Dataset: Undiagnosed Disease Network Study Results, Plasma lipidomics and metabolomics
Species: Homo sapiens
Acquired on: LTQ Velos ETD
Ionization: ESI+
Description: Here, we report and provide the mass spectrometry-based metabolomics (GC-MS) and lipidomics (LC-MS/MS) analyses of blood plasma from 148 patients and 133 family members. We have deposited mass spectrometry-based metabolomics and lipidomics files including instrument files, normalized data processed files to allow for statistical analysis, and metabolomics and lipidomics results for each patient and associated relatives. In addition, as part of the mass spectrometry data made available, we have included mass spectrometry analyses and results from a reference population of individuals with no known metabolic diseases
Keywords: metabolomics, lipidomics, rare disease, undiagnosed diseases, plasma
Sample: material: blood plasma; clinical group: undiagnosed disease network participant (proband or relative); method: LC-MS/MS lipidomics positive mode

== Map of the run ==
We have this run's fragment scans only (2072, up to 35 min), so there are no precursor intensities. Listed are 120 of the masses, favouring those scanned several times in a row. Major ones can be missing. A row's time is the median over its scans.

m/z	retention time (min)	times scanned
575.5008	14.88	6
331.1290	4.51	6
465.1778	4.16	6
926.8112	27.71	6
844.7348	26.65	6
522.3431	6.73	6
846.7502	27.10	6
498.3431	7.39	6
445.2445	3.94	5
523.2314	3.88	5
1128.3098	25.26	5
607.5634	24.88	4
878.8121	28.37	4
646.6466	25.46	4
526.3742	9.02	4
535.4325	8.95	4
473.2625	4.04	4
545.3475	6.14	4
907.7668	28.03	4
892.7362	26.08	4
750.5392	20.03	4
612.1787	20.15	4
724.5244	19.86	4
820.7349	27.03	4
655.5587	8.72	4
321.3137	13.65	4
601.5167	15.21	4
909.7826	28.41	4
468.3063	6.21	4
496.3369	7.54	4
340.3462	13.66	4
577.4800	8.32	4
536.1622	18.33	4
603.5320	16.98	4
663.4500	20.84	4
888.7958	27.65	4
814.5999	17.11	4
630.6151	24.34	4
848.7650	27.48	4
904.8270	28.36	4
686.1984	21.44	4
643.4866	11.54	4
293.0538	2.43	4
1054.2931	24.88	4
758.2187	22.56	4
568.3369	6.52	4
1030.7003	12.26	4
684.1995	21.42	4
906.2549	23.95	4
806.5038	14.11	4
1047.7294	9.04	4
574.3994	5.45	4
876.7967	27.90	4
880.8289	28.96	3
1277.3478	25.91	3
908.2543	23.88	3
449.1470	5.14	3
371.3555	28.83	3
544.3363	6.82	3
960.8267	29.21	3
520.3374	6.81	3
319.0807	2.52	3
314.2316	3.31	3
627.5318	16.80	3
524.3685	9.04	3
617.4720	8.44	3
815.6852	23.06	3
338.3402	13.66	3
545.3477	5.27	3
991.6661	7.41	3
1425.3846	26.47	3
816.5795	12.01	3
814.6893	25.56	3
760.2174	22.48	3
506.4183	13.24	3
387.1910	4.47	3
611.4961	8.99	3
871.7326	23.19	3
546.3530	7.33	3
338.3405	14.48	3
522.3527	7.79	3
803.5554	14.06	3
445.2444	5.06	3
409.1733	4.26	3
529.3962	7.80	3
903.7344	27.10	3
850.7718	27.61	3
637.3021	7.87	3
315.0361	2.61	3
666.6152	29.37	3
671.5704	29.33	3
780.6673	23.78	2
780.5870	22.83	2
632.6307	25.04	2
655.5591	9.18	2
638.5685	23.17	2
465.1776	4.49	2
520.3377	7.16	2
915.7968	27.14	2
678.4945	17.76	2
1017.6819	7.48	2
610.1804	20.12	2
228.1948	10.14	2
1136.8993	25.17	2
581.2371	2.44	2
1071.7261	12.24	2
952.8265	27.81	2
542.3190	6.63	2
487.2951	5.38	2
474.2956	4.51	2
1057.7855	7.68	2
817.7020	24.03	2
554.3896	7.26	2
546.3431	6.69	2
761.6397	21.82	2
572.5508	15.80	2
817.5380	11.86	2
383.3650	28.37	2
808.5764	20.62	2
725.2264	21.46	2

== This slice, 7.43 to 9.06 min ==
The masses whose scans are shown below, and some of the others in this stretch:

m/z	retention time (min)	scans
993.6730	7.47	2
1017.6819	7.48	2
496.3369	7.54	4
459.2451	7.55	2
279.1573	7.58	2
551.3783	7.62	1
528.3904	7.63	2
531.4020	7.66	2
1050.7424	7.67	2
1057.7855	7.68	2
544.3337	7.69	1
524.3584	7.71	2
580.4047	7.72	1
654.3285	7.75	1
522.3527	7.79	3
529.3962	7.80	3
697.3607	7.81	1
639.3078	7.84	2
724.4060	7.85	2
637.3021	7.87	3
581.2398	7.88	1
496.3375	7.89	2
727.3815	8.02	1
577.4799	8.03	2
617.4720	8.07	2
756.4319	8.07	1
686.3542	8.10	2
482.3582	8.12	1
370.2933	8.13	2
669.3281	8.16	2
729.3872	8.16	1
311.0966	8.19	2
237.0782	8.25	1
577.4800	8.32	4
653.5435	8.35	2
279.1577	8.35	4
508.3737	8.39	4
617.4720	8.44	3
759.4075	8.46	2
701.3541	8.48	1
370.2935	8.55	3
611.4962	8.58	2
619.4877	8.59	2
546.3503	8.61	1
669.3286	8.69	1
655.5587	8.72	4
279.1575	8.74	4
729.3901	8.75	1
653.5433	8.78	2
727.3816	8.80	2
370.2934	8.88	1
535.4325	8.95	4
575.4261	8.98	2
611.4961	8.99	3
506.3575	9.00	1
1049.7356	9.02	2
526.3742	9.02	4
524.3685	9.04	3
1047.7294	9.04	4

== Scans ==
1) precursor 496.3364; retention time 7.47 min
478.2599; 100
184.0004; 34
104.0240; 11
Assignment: Composition C24H51NO7P+; not identified further. This scan alone may not settle the call. Some main peaks are unassigned, so the spectrum may be mixed.

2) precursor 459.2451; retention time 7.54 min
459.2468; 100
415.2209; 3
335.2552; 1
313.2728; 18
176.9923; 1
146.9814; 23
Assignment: Tentatively C=COP(=O)(O)OCC(O)COC(=O)CCCCCCCCCCCCCCC or a related isomer (C21H41O7P, [M+Na]+). Confidence 0.51.
Ranked candidates for C21H41O7P [M+Na]+:
  C=COP(=O)(O)OCC(O)COC(=O)CCCCCCCCCCCCCCC, p=0.25
  CCCCCCCCCCCCCCCC(=O)OCC(O)COP1(=O)OCCO1 (in silico), p=0.10
  other, p=0.65
Fragment ions:
  146.9814 = C2H5NaO4P+
  313.2728 = C19H37O3+
  415.2209 = C19H37NaO6P+
  459.2468 = C21H41NaO7P+ precursor

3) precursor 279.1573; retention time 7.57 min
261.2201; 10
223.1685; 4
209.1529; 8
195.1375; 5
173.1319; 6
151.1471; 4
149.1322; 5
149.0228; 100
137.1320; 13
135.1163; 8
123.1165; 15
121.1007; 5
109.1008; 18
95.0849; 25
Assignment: C16H23O4+; most likely C16H22O4 as [M+H]+. No structure assigned. Confidence 0.99. Likely class: Benzene and substituted derivatives.
Fragment ions:
  95.0849 = C7H11+
  109.1008 = C8H13+
  121.1007 = C9H13+
  123.1165 = C9H15+
  135.1163 = C10H15+
  137.1320 = C10H17+
  149.0228 = C8H5O3+
  149.1322 = C11H17+
  151.1471 = C11H19+
  173.1319 = C13H17+
  195.1375 = C12H19O2+
  209.1529 = C13H21O2+
  223.1685 = C14H23O2+

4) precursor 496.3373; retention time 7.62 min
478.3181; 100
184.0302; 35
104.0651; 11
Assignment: Composition C24H51NO7P+; not identified further. Possibly formed in the source. Some main peaks are unassigned, so the spectrum may be mixed.

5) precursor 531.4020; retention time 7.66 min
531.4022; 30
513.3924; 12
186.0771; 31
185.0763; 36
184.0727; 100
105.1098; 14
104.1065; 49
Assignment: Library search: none. No formula scored well. Mass differences fit H2O to 513.3924. By mass alone: 104.1065 C5H14NO+.

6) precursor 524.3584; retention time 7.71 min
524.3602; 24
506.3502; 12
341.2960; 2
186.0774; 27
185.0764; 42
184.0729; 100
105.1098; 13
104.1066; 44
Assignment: Tentative composition C26H53NO7P+. The selected precursor is its M+2 isotope peak. Confidence 0.75.

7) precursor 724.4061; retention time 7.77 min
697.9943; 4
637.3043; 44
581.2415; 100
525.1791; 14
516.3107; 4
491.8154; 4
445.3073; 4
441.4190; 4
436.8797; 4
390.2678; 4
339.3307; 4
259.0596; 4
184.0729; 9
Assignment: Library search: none. Tentative formulas, best first: C38H64NO8P2+ 0.18.

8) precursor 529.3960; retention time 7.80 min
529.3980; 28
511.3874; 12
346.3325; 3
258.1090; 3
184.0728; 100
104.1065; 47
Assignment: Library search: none. Tentative formulas, best first: C25H58N2O7P+ 0.46. Mass differences fit H2O to 511.3874. By mass alone: 104.1065 C5H14NO+.

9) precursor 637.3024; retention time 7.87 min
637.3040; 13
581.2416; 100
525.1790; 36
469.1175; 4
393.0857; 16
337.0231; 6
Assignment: Tentative composition C33H51O8P2+. Another ion of the same compound would help confirm this. Confidence 0.71.
Fragment ions:
  337.0231 = C11H15O8P2+
  393.0857 = C15H23O8P2+
  469.1175 = C21H27O8P2+
  525.1790 = C25H35O8P2+
  581.2416 = C29H43O8P2+
  637.3040 = C33H51O8P2+ precursor

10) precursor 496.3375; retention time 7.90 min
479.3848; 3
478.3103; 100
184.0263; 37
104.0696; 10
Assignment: Composition C24H51NO7P+; not identified further. This scan alone may not settle the call. Some main peaks are unassigned, so the spectrum may be mixed.

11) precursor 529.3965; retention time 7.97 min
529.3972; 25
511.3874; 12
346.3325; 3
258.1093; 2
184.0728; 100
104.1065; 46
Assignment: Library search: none. Tentative formulas, best first: C32H53N2O4+ 0.79; C25H58N2O7P+ 0.19. Top candidate: [M+H]+ of C32H52N2O4. Assuming C32H53N2O4+: peaks explained: 511.3874 C32H51N2O3+, 104.1065 C5H14NO+. Mass differences fit H2O to 511.3874.

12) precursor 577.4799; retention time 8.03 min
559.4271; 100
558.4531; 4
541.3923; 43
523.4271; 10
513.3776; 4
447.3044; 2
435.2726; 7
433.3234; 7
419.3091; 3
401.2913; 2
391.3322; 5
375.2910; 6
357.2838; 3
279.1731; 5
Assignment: Composition C36H65O5+; not identified further. This scan alone may not settle the call. Some main peaks are unassigned, so the spectrum may be mixed.

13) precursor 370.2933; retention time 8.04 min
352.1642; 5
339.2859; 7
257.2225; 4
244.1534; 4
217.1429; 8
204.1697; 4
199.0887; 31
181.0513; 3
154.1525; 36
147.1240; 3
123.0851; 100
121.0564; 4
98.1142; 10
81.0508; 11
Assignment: Tentative composition C21H40NO4+. This scan alone may not settle the call. Some main peaks are unassigned, so the spectrum may be mixed.

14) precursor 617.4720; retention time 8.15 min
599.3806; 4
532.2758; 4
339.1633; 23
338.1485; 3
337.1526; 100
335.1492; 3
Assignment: Tentative composition C36H66NaO6+. This scan alone may not settle the call.

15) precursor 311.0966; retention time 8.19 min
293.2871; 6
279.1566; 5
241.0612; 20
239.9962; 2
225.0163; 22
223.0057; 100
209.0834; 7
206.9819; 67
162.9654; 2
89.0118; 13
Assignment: Reads as siloxane background ion. This scan alone may not settle the call. Confidence 0.93.

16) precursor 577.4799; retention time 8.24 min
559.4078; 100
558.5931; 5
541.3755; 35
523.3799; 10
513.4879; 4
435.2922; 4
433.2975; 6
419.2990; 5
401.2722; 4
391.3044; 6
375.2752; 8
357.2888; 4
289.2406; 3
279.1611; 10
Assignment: Composition C36H65O5+; not identified further. This scan alone may not settle the call. Some main peaks are unassigned, so the spectrum may be mixed.

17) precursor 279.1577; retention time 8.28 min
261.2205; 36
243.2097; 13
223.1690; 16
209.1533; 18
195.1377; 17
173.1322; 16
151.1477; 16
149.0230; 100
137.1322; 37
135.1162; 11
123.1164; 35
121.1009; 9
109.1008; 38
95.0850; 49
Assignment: C16H23O4+; most likely C16H22O4 as [M+H]+. No structure assigned. Confidence 0.97. Likely class: Benzene and substituted derivatives.
Fragment ions:
  95.0850 = C7H11+
  109.1008 = C8H13+
  121.1009 = C9H13+
  123.1164 = C9H15+
  135.1162 = C10H15+
  137.1322 = C10H17+
  149.0230 = C8H5O3+
  151.1477 = C11H19+
  173.1322 = C13H17+
  195.1377 = C12H19O2+
  209.1533 = C13H21O2+
  223.1690 = C14H23O2+

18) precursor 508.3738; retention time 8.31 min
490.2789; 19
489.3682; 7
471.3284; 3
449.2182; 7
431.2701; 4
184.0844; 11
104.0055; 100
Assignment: Tentative composition C26H55NO6P+. This scan alone may not settle the call. Some main peaks are unassigned, so the spectrum may be mixed.

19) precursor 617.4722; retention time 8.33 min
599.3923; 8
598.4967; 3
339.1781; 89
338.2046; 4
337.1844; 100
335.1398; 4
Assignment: Tentative composition C36H66NaO6+. This scan alone may not settle the call.

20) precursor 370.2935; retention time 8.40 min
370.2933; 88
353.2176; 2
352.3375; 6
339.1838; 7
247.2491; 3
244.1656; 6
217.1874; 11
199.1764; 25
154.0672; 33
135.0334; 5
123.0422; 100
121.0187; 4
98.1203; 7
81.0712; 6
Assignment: Tentative composition C21H40NO4+. Some main peaks are unassigned, so the spectrum may be mixed.

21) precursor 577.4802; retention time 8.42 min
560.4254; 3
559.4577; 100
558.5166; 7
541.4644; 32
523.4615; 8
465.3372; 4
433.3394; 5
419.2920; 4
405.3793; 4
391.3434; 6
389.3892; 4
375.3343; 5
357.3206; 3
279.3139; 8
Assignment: Tentative composition C36H65O5+. This scan alone may not settle the call. Some main peaks are unassigned, so the spectrum may be mixed.

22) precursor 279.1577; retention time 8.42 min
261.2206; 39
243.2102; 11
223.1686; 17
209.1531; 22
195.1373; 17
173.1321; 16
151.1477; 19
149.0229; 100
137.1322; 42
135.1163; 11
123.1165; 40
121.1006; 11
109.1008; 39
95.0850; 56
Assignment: C16H23O4+; most likely C16H22O4 as [M+H]+. No structure assigned. Confidence 0.96.
Fragment ions:
  95.0850 = C7H11+
  109.1008 = C8H13+
  121.1006 = C9H13+
  123.1165 = C9H15+
  135.1163 = C10H15+
  137.1322 = C10H17+
  149.0229 = C8H5O3+
  151.1477 = C11H19+
  173.1321 = C13H17+
  195.1373 = C12H19O2+
  209.1531 = C13H21O2+
  223.1686 = C14H23O2+

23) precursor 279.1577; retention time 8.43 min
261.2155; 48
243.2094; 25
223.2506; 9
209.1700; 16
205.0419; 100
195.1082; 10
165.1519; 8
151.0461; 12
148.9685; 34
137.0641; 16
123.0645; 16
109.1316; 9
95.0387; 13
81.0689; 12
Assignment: Tentative composition C16H23O4+. Some main peaks are unassigned, so the spectrum may be mixed.

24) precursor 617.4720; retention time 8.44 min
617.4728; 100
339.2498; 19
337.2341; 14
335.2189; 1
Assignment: Tentative composition C36H66NaO6+. Confidence 0.68.
Fragment ions:
  335.2189 = C18H32NaO4+
  337.2341 = C18H34NaO4+
  339.2498 = C18H36NaO4+
  617.4728 = C36H66NaO6+ precursor

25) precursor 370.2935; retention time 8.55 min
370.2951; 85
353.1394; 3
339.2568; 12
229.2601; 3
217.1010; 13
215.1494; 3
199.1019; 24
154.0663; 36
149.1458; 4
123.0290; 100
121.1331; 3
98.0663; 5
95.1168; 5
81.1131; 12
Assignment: Tentative composition C21H40NO4+. This scan alone may not settle the call. Some main peaks are unassigned, so the spectrum may be mixed.

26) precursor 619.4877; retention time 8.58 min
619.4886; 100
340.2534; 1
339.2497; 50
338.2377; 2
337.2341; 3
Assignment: Tentative composition C36H68NaO6+. Confidence 0.61.
Fragment ions:
  337.2341 = C18H34NaO4+
  339.2497 = C18H36NaO4+
  619.4886 = C36H68NaO6+ precursor

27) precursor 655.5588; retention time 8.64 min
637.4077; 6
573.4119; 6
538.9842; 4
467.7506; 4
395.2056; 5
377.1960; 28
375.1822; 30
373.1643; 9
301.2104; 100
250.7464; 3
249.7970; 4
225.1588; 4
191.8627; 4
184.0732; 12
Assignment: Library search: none. Tentative formulas, best first: C38H75N2O6+ 0.09.

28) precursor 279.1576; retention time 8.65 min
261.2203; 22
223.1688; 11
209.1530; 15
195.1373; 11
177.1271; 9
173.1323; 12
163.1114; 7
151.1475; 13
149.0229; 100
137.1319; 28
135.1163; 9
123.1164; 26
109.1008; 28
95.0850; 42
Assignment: C16H23O4+; most likely C16H22O4 as [M+H]+. No structure assigned. Confidence 0.97.
Fragment ions:
  95.0850 = C7H11+
  109.1008 = C8H13+
  123.1164 = C9H15+
  135.1163 = C10H15+
  137.1319 = C10H17+
  149.0229 = C8H5O3+
  151.1475 = C11H19+
  163.1114 = C11H15O+
  173.1323 = C13H17+
  177.1271 = C12H17O+
  195.1373 = C12H19O2+
  209.1530 = C13H21O2+
  223.1688 = C14H23O2+

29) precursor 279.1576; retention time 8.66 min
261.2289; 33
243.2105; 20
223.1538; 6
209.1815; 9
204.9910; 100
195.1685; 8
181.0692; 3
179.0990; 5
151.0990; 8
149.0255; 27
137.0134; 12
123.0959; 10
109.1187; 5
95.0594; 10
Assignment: Composition C16H23O4+; not identified further. This scan alone may not settle the call. Some main peaks are unassigned, so the spectrum may be mixed.

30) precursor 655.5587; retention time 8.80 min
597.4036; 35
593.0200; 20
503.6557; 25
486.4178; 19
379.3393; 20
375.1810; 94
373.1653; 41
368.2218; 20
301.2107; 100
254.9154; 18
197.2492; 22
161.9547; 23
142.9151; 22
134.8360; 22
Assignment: Tentative composition C38H75N2O6+. This scan alone may not settle the call.

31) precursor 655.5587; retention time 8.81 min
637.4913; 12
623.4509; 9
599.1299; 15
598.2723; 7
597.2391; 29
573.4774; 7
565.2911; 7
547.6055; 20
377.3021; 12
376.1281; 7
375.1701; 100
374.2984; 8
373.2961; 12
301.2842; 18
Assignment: Tentative composition C38H75N2O6+. This scan alone may not settle the call.

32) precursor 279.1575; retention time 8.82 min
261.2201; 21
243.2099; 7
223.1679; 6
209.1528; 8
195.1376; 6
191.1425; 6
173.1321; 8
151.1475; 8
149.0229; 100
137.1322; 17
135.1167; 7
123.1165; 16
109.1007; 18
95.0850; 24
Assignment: C16H23O4+; most likely C16H22O4 as [M+H]+. No structure assigned. Confidence 0.98.
Fragment ions:
  95.0850 = C7H11+
  109.1007 = C8H13+
  123.1165 = C9H15+
  135.1167 = C10H15+
  137.1322 = C10H17+
  149.0229 = C8H5O3+
  151.1475 = C11H19+
  173.1321 = C13H17+
  191.1425 = C13H19O+
  195.1376 = C12H19O2+
  209.1528 = C13H21O2+
  223.1679 = C14H23O2+

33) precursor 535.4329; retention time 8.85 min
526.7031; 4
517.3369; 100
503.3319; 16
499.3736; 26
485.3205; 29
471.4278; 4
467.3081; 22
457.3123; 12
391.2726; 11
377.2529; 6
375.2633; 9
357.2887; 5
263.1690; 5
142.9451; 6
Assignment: Tentative composition C33H59O5+. This scan alone may not settle the call. Some main peaks are unassigned, so the spectrum may be mixed.

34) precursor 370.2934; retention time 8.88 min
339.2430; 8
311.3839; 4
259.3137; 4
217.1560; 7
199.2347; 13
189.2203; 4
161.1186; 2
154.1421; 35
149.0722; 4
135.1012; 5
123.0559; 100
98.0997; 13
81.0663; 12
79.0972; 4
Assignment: Tentative composition C21H40NO4+. This scan alone may not settle the call. Some main peaks are unassigned, so the spectrum may be mixed.

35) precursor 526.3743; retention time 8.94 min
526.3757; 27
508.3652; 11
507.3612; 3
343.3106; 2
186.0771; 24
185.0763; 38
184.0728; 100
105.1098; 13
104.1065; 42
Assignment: Composition C26H55NO7P+; not identified further. The selected precursor is its M+2 isotope peak. Confidence 0.94.

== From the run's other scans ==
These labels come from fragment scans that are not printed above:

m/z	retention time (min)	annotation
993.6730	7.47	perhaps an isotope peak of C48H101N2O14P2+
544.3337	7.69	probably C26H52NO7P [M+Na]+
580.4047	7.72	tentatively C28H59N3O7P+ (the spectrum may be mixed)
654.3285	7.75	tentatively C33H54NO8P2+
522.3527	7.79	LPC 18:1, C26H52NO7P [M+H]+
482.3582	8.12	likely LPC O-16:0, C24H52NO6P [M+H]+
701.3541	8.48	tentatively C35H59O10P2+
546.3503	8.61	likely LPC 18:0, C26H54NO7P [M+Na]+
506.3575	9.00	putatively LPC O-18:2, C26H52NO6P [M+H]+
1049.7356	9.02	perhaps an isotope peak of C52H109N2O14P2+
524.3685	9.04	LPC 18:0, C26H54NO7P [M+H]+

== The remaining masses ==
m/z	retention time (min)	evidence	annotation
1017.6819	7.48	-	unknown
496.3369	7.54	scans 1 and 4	probably C24H51NO7P+ (the spectrum may be mixed)
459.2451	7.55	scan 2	tentatively C=COP(=O)(O)OCC(O)COC(=O)CCCCCCCCCCCCCCC or an isomer, C21H41O7P [M+Na]+
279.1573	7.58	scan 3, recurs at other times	probably C16H22O4 [M+H]+ (perhaps background, or a peak's tail)
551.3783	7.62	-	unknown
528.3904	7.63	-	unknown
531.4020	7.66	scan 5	unknown
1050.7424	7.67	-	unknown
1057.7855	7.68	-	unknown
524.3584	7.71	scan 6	perhaps an isotope peak of C26H53NO7P+
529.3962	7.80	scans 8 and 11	unknown
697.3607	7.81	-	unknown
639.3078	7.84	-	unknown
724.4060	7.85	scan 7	unknown
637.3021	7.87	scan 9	tentatively C33H51O8P2+
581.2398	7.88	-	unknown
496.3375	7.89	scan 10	probably C24H51NO7P+ (the spectrum may be mixed)
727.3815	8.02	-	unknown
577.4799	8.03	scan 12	probably C36H65O5+ (the spectrum may be mixed)
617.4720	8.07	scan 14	tentatively C36H66NaO6+
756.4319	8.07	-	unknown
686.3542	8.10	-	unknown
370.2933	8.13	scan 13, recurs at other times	tentatively C21H40NO4+ (the spectrum may be mixed) (perhaps background, or a peak's tail)
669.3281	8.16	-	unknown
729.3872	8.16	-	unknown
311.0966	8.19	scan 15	probably a siloxane background ion
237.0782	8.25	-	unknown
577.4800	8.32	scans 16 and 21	probably C36H65O5+ (the spectrum may be mixed)
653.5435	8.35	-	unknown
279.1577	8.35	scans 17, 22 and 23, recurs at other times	probably C16H22O4 [M+H]+ (perhaps background, or a peak's tail)
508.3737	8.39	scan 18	tentatively C26H55NO6P+ (the spectrum may be mixed)
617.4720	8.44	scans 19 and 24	tentatively C36H66NaO6+
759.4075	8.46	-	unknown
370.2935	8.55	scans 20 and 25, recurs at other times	tentatively C21H40NO4+ (the spectrum may be mixed) (perhaps background, or a peak's tail)
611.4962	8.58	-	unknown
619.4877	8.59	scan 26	tentatively C36H68NaO6+
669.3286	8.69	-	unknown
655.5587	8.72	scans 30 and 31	tentatively C38H75N2O6+
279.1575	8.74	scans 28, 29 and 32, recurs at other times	probably C16H22O4 [M+H]+ (perhaps background, or a peak's tail)
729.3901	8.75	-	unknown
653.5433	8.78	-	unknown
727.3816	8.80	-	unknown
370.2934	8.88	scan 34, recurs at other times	tentatively C21H40NO4+ (the spectrum may be mixed) (perhaps background, or a peak's tail)
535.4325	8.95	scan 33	tentatively C33H59O5+ (the spectrum may be mixed)
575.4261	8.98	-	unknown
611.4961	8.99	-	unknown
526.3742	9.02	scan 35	perhaps an isotope peak of C26H55NO7P+
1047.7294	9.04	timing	probably [2M+H]+ of the molecule that gives 524.3685 (LPC 18:0)

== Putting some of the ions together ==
- At 9.04 min, 2 masses probably come from one molecule, LPC 18:0 (C26H54NO7P): 524.3685 [M+H]+ and 1047.7294 [2M+H]+.